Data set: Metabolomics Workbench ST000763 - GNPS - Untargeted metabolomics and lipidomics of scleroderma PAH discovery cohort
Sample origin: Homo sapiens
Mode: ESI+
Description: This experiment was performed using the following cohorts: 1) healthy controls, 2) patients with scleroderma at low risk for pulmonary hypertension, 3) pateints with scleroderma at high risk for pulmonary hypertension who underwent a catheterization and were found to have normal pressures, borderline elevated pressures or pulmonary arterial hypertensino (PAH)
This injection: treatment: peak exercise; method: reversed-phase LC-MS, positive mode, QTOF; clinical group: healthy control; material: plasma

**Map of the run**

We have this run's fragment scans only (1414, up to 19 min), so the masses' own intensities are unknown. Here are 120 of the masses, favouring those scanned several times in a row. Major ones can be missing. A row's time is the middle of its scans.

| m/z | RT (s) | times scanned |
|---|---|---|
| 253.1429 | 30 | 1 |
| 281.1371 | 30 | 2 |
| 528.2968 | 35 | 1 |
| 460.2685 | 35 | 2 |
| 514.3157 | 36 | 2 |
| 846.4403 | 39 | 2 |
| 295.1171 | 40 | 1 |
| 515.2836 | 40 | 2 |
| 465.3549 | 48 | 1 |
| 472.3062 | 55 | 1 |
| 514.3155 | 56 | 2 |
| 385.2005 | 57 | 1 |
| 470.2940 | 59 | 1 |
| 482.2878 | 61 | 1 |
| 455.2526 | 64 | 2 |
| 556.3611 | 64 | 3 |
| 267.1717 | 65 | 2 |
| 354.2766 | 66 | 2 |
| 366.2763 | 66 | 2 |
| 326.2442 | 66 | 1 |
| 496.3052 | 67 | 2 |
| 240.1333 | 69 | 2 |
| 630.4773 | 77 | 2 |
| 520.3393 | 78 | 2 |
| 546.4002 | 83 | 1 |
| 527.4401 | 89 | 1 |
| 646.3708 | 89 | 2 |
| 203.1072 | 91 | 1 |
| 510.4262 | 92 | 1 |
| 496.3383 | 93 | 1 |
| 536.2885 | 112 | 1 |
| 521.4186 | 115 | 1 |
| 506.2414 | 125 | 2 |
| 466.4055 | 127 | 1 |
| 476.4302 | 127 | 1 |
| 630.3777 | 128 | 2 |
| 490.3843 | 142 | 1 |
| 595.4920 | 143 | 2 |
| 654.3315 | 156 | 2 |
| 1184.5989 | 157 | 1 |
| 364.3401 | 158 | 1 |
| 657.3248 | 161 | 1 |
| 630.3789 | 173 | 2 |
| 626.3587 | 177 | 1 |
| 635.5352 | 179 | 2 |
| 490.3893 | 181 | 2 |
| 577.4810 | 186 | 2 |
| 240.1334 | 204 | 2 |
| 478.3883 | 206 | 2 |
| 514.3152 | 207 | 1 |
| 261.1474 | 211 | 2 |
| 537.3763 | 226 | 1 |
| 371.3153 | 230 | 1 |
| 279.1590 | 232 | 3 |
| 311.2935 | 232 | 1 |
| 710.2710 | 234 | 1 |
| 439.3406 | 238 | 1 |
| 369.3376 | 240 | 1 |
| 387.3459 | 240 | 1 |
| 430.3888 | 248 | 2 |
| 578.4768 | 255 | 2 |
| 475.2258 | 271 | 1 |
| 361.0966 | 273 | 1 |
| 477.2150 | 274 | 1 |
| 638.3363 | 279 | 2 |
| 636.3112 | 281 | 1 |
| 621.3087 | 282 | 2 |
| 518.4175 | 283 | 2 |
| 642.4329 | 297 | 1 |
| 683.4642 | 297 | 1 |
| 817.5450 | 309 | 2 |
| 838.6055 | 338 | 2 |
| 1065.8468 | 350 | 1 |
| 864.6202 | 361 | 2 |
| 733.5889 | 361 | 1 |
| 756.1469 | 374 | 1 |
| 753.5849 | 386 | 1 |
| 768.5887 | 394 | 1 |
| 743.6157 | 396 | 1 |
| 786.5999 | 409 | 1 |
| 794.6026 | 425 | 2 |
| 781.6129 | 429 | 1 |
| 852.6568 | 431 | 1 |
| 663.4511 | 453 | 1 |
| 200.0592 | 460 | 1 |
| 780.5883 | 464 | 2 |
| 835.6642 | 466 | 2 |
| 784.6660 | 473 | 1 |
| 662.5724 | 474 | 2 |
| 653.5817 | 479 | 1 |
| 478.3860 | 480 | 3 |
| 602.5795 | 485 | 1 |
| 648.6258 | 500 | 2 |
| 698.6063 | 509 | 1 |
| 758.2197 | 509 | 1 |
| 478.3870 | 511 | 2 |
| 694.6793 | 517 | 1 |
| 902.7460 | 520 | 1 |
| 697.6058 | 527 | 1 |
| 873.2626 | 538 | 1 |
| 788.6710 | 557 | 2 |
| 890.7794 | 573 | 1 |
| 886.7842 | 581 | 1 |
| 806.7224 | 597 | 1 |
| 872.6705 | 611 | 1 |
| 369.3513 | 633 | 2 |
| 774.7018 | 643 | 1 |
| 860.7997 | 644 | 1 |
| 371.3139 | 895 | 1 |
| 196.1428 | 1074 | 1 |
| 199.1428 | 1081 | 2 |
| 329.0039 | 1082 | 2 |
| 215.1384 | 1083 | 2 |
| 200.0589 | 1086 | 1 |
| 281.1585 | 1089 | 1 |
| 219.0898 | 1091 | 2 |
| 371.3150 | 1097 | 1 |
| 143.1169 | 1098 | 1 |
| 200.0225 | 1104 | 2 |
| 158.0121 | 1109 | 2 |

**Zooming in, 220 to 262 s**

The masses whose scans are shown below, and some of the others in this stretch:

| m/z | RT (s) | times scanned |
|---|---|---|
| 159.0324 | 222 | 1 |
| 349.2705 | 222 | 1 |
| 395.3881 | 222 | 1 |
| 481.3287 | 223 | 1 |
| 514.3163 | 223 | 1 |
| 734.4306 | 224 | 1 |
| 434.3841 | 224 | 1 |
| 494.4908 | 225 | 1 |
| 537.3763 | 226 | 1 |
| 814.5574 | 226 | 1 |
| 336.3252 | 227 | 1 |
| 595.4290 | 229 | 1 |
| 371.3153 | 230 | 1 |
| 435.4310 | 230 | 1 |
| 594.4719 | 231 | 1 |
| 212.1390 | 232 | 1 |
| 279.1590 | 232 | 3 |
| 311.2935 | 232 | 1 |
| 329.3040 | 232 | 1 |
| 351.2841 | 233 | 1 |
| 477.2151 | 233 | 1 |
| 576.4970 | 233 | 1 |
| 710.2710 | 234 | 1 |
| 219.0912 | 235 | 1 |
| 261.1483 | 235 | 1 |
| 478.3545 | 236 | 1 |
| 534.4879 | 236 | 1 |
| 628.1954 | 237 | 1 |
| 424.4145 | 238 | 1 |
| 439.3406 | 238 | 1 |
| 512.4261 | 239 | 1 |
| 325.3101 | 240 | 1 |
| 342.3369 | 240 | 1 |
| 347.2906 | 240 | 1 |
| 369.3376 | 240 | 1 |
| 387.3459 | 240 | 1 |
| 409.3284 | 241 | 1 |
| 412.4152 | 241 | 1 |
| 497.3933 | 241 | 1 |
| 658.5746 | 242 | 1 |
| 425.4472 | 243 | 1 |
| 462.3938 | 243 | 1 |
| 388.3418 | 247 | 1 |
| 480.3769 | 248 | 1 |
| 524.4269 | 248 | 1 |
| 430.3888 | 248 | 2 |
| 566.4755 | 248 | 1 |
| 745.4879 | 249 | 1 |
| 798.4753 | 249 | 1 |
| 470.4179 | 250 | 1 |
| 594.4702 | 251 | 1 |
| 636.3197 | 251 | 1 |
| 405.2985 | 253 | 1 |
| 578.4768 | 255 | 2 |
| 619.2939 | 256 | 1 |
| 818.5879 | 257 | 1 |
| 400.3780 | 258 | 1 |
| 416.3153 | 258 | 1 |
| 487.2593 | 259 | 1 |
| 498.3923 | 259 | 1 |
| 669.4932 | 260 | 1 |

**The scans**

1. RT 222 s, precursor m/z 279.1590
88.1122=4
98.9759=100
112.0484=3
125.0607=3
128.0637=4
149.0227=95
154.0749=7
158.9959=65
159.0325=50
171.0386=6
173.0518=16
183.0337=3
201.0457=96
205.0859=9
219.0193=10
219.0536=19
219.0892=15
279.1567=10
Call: Tentative composition C16H23O4+. Possibly formed in the source.

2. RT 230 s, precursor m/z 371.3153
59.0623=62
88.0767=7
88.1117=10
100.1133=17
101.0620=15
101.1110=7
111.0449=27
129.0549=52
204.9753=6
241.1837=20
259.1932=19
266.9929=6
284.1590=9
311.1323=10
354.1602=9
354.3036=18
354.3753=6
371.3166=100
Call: Composition C22H43O4+; not identified further.

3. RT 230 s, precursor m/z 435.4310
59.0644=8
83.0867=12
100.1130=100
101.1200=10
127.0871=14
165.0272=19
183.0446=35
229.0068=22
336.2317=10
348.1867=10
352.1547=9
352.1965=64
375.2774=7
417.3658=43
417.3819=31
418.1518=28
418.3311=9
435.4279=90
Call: Tentative composition C28H55N2O+. A better scan would help confirm this.

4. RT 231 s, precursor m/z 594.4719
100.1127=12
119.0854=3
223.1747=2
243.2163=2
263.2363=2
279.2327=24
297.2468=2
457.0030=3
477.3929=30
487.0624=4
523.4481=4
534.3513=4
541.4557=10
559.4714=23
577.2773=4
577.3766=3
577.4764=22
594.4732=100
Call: Fragments with one fitting formula: 119.0854 C9H11+, 100.1127 C6H14N+. No formula scored well. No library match.

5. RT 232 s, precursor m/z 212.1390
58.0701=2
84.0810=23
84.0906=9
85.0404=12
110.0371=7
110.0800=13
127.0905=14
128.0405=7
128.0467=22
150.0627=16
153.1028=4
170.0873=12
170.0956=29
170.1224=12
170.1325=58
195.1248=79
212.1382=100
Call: Fragments with one fitting formula: 153.1028 C8H13N2O+, 85.0404 C3H5N2O+, 84.0810 C5H10N+. Commonly read as 84.0810 (lysine or pipecolate immonium), though other structures fit. No formula scored well. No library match.

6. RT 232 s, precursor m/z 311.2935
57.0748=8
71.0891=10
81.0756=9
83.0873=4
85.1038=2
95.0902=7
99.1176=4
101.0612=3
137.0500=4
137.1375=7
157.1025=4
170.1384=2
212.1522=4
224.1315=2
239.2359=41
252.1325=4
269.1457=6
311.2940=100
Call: Tentative composition C20H39O2+.

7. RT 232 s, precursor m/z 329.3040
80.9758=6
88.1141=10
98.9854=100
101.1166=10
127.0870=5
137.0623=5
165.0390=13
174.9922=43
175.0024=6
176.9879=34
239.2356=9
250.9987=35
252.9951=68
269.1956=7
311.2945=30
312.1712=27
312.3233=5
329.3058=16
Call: Likely formula C20H40O3 ([M+H]+, ion C20H41O3+). Some main peaks are unassigned, so the spectrum may be mixed.

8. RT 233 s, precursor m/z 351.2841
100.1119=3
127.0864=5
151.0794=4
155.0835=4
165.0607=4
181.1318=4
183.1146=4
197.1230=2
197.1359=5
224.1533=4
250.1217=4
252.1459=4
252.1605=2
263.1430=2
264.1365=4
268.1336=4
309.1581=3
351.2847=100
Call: Elutes with scan 7, and together they fit one molecule, C20H40O3, as [M+H]+ there and [M+Na]+ here. The ion is then C20H40NaO3+.

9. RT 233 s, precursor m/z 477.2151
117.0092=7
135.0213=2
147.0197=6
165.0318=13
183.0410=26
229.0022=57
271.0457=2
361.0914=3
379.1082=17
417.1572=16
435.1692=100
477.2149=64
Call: Tentative composition C22H39O7P2+.
Annotated peaks:
  147.0197 = C5H8O3P+
  165.0318 = C5H10O4P+
  229.0022 = C5H11O6P2+
  379.1082 = C15H25O7P2+ (C7H14 lost)
  417.1572 = C19H31O6P2+ (C3H8O lost)
  435.1692 = C19H33O7P2+ (C3H6 lost)
  477.2149 = precursor

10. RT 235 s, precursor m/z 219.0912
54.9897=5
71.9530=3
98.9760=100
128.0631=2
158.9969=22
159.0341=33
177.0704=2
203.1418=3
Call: Reads as metal adduct ion.

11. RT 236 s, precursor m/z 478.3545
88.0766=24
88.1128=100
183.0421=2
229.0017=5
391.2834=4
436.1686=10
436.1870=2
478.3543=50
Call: Fragments with one fitting formula: 88.1128 C5H14N+, 88.0766 C4H10NO+. Ranked ion formulas (unconfirmed): C28H48NO5+, score 0.15. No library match.

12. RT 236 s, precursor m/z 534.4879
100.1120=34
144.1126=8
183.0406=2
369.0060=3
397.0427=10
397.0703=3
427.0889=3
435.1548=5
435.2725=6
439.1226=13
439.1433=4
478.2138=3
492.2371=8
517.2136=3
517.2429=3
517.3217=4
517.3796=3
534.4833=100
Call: Fragments with one fitting formula: 144.1126 C6H14N3O+, 100.1120 C6H14N+. No formula scored well. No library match.

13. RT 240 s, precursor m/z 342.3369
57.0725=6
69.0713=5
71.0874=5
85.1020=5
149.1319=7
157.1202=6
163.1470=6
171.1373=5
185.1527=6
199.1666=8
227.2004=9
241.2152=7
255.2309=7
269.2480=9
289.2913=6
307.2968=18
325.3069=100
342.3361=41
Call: Composition C21H44NO2+; not identified further. A better scan would help confirm this.

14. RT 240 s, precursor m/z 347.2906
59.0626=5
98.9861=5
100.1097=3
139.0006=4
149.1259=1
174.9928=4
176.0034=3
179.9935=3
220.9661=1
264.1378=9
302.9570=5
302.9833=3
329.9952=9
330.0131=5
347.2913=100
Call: Composition C21H40NaO2+; not identified further. Another ion of the same compound would help confirm this.

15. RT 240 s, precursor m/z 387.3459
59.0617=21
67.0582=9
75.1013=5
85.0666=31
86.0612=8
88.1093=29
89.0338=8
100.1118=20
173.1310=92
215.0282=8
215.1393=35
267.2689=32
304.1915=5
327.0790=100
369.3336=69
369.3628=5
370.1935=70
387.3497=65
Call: Composition C23H47O4+; not identified further.

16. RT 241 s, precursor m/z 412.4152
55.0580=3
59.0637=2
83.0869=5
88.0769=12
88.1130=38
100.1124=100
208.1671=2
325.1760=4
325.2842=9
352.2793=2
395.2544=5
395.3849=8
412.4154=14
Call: Tentative composition C26H54NO2+. A better scan would help confirm this.
Annotated peaks:
  88.1130 = C5H14N+
  100.1124 = C6H14N+
  412.4154 = precursor

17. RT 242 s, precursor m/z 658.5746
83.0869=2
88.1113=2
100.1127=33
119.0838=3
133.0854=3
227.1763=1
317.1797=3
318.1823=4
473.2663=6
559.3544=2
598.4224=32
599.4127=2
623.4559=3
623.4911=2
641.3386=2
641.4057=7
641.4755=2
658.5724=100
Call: Tentative composition C42H76NO4+. A better scan would help confirm this.

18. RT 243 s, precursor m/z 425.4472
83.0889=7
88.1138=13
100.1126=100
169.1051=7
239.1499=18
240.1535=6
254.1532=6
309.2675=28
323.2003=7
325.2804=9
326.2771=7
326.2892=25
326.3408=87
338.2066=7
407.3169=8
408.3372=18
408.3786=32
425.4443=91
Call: Tentative composition C27H57N2O+. A better scan would help confirm this.
Annotated peaks:
  100.1126 = C6H14N+
  326.3408 = C21H44NO+ (C6H13N lost)
  425.4443 = precursor

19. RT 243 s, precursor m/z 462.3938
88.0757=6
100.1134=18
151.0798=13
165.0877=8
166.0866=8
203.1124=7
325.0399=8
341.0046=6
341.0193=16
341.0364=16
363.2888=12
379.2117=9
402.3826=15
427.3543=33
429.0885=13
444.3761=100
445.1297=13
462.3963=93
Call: Tentative composition C29H52NO3+.

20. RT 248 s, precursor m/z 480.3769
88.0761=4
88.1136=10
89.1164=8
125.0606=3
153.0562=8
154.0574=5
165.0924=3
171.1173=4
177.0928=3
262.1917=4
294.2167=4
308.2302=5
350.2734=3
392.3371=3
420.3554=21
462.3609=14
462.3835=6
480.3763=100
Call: Precursor loses C2H4O2 to 420.3554. Fragments with one fitting formula: 171.1173 C13H15+, 125.0606 C7H9O2+, 88.0761 C4H10NO+. No formula scored well. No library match.

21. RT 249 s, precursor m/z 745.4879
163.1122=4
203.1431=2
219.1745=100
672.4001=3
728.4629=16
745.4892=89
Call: [M+NH4]+ of C44H61N3O6; best candidate, uncertain: CC(C)(C)c1cc(Cn2c(=O)n(Cc3cc(C(C)(C)C)c(O)c(C(C)(C)C)c3)c(=O)n(Cc3cc(C(C)(C)C)c(O)c(C(C)(C)C)c3)c2=O)ccc1O.
Candidates for C44H61N3O6 [M+NH4]+, with the chance of each:
  CC(C)(C)c1cc(Cn2c(=O)n(Cc3cc(C(C)(C)C)c(O)c(C(C)(C)C)c3)c(=O)n(Cc3cc(C(C)(C)C)c(O)c(C(C)(C)C)c3)c2=O)ccc1O, p=0.67
  other, p=0.33
Annotated peaks:
  163.1122 = C11H15O+
  219.1745 = C15H23O+
  728.4629 = C44H62N3O6+ (NH3 lost)
  745.4892 = precursor

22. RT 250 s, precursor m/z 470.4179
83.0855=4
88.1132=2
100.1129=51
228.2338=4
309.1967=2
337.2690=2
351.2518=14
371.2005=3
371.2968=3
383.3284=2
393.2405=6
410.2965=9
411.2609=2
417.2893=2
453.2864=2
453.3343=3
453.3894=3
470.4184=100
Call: Composition C28H56NO4+; not identified further. A better scan would help confirm this.
Annotated peaks:
  83.0855 = C6H11+
  88.1132 = C5H14N+
  100.1129 = C6H14N+
  228.2338 = C14H30NO+
  470.4184 = precursor

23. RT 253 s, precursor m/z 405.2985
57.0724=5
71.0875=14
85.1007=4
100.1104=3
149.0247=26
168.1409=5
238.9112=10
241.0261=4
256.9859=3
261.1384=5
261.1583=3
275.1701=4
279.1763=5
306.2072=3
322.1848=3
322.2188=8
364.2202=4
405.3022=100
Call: Composition C25H41O4+; not identified further.

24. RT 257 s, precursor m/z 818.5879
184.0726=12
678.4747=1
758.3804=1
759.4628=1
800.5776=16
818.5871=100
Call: Likely formula C44H84NO10P ([M+H]+, ion C44H85NO10P+).
Annotated peaks:
  184.0726 = C5H15NO4P+
  678.4747 = C35H69NO9P+
  800.5776 = C44H83NO9P+ (H2O lost)
  818.5871 = precursor

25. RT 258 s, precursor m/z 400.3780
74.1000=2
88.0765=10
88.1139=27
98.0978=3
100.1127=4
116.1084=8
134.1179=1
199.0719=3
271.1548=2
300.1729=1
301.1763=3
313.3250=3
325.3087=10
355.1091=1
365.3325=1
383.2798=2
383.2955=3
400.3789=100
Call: Likely formula C24H49NO3 ([M+H]+, ion C24H50NO3+).

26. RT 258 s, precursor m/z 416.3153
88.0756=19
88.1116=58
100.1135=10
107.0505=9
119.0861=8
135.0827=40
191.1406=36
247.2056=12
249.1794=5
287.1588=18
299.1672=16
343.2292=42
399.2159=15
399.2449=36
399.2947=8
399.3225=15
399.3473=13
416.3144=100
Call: Composition C26H42NO3+; not identified further. A better scan would help confirm this.

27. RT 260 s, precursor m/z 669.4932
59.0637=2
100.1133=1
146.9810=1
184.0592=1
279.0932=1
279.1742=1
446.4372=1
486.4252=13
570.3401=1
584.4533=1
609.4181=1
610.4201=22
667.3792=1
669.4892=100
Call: Likely formula C35H71N2O6P ([M+Na]+, ion C35H71N2NaO6P+).
Annotated peaks:
  279.1742 = C20H23O+
  610.4201 = C32H62NNaO6P+ (C3H9N lost)
  669.4892 = precursor

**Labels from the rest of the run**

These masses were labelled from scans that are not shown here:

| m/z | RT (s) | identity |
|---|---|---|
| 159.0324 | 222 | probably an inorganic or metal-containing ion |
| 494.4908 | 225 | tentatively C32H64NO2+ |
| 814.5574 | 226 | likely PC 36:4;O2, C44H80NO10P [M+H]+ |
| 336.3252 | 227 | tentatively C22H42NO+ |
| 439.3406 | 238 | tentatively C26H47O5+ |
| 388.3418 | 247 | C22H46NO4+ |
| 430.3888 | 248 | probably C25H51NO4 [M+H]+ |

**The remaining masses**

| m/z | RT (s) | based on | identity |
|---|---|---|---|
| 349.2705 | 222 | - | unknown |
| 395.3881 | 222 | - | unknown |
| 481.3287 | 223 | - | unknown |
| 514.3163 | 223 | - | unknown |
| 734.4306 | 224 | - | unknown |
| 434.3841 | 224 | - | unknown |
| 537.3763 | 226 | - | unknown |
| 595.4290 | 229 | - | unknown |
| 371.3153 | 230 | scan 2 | probably C22H43O4+ |
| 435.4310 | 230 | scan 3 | tentatively C28H55N2O+ |
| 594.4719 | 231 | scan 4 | unknown |
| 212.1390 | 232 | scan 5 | unknown |
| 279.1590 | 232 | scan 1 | tentatively C16H23O4+ |
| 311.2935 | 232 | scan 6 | tentatively C20H39O2+ |
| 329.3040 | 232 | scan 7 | probably C20H40O3 [M+H]+ (the spectrum may be mixed) |
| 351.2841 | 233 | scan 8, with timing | probably [M+Na]+ of the molecule that gives 329.3040 (C20H40O3) |
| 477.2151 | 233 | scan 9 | tentatively C22H39O7P2+ |
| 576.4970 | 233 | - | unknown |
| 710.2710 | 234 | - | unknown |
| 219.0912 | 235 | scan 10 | probably a metal adduct ion |
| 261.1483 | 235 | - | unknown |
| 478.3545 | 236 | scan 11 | unknown |
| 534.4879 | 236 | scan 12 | unknown |
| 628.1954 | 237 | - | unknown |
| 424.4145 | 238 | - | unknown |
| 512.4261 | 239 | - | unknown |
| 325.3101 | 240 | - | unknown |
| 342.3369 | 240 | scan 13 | probably C21H44NO2+ |
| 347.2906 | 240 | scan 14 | probably C21H40NaO2+ |
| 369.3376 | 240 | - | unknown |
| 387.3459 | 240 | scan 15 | probably C23H47O4+ |
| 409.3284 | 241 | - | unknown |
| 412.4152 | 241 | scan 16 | tentatively C26H54NO2+ |
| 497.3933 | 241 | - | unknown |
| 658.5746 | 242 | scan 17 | tentatively C42H76NO4+ |
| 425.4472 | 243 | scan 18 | tentatively C27H57N2O+ |
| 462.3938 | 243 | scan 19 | tentatively C29H52NO3+ |
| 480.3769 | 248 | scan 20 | unknown |
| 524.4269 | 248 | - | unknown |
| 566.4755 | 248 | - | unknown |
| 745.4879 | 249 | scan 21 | tentatively CC(C)(C)c1cc(Cn2c(=O)n(Cc3cc(C(C)(C)C)c(O)c(C(C)(C)C)c3)c(=O)n(Cc3cc(C(C)(C)C)c(O)c(C(C)(C)C)c3)c2=O)ccc1O, C44H61N3O6 [M+NH4]+, usually a lab contaminant |
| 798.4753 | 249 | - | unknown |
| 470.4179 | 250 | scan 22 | probably C28H56NO4+ |
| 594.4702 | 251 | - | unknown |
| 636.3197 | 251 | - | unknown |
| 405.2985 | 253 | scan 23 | probably C25H41O4+ |
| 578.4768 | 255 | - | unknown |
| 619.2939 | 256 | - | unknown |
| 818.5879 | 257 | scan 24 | probably C44H84NO10P [M+H]+ |
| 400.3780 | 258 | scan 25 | probably C24H49NO3 [M+H]+ |
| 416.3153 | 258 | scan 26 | probably C26H42NO3+ |
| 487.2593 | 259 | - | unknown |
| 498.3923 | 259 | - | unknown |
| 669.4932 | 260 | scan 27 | probably C35H71N2O6P [M+Na]+ |

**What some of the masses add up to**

- At 232 s, 2 masses probably come from one molecule, C20H40O3: 329.3040 [M+H]+ and 351.2841 [M+Na]+.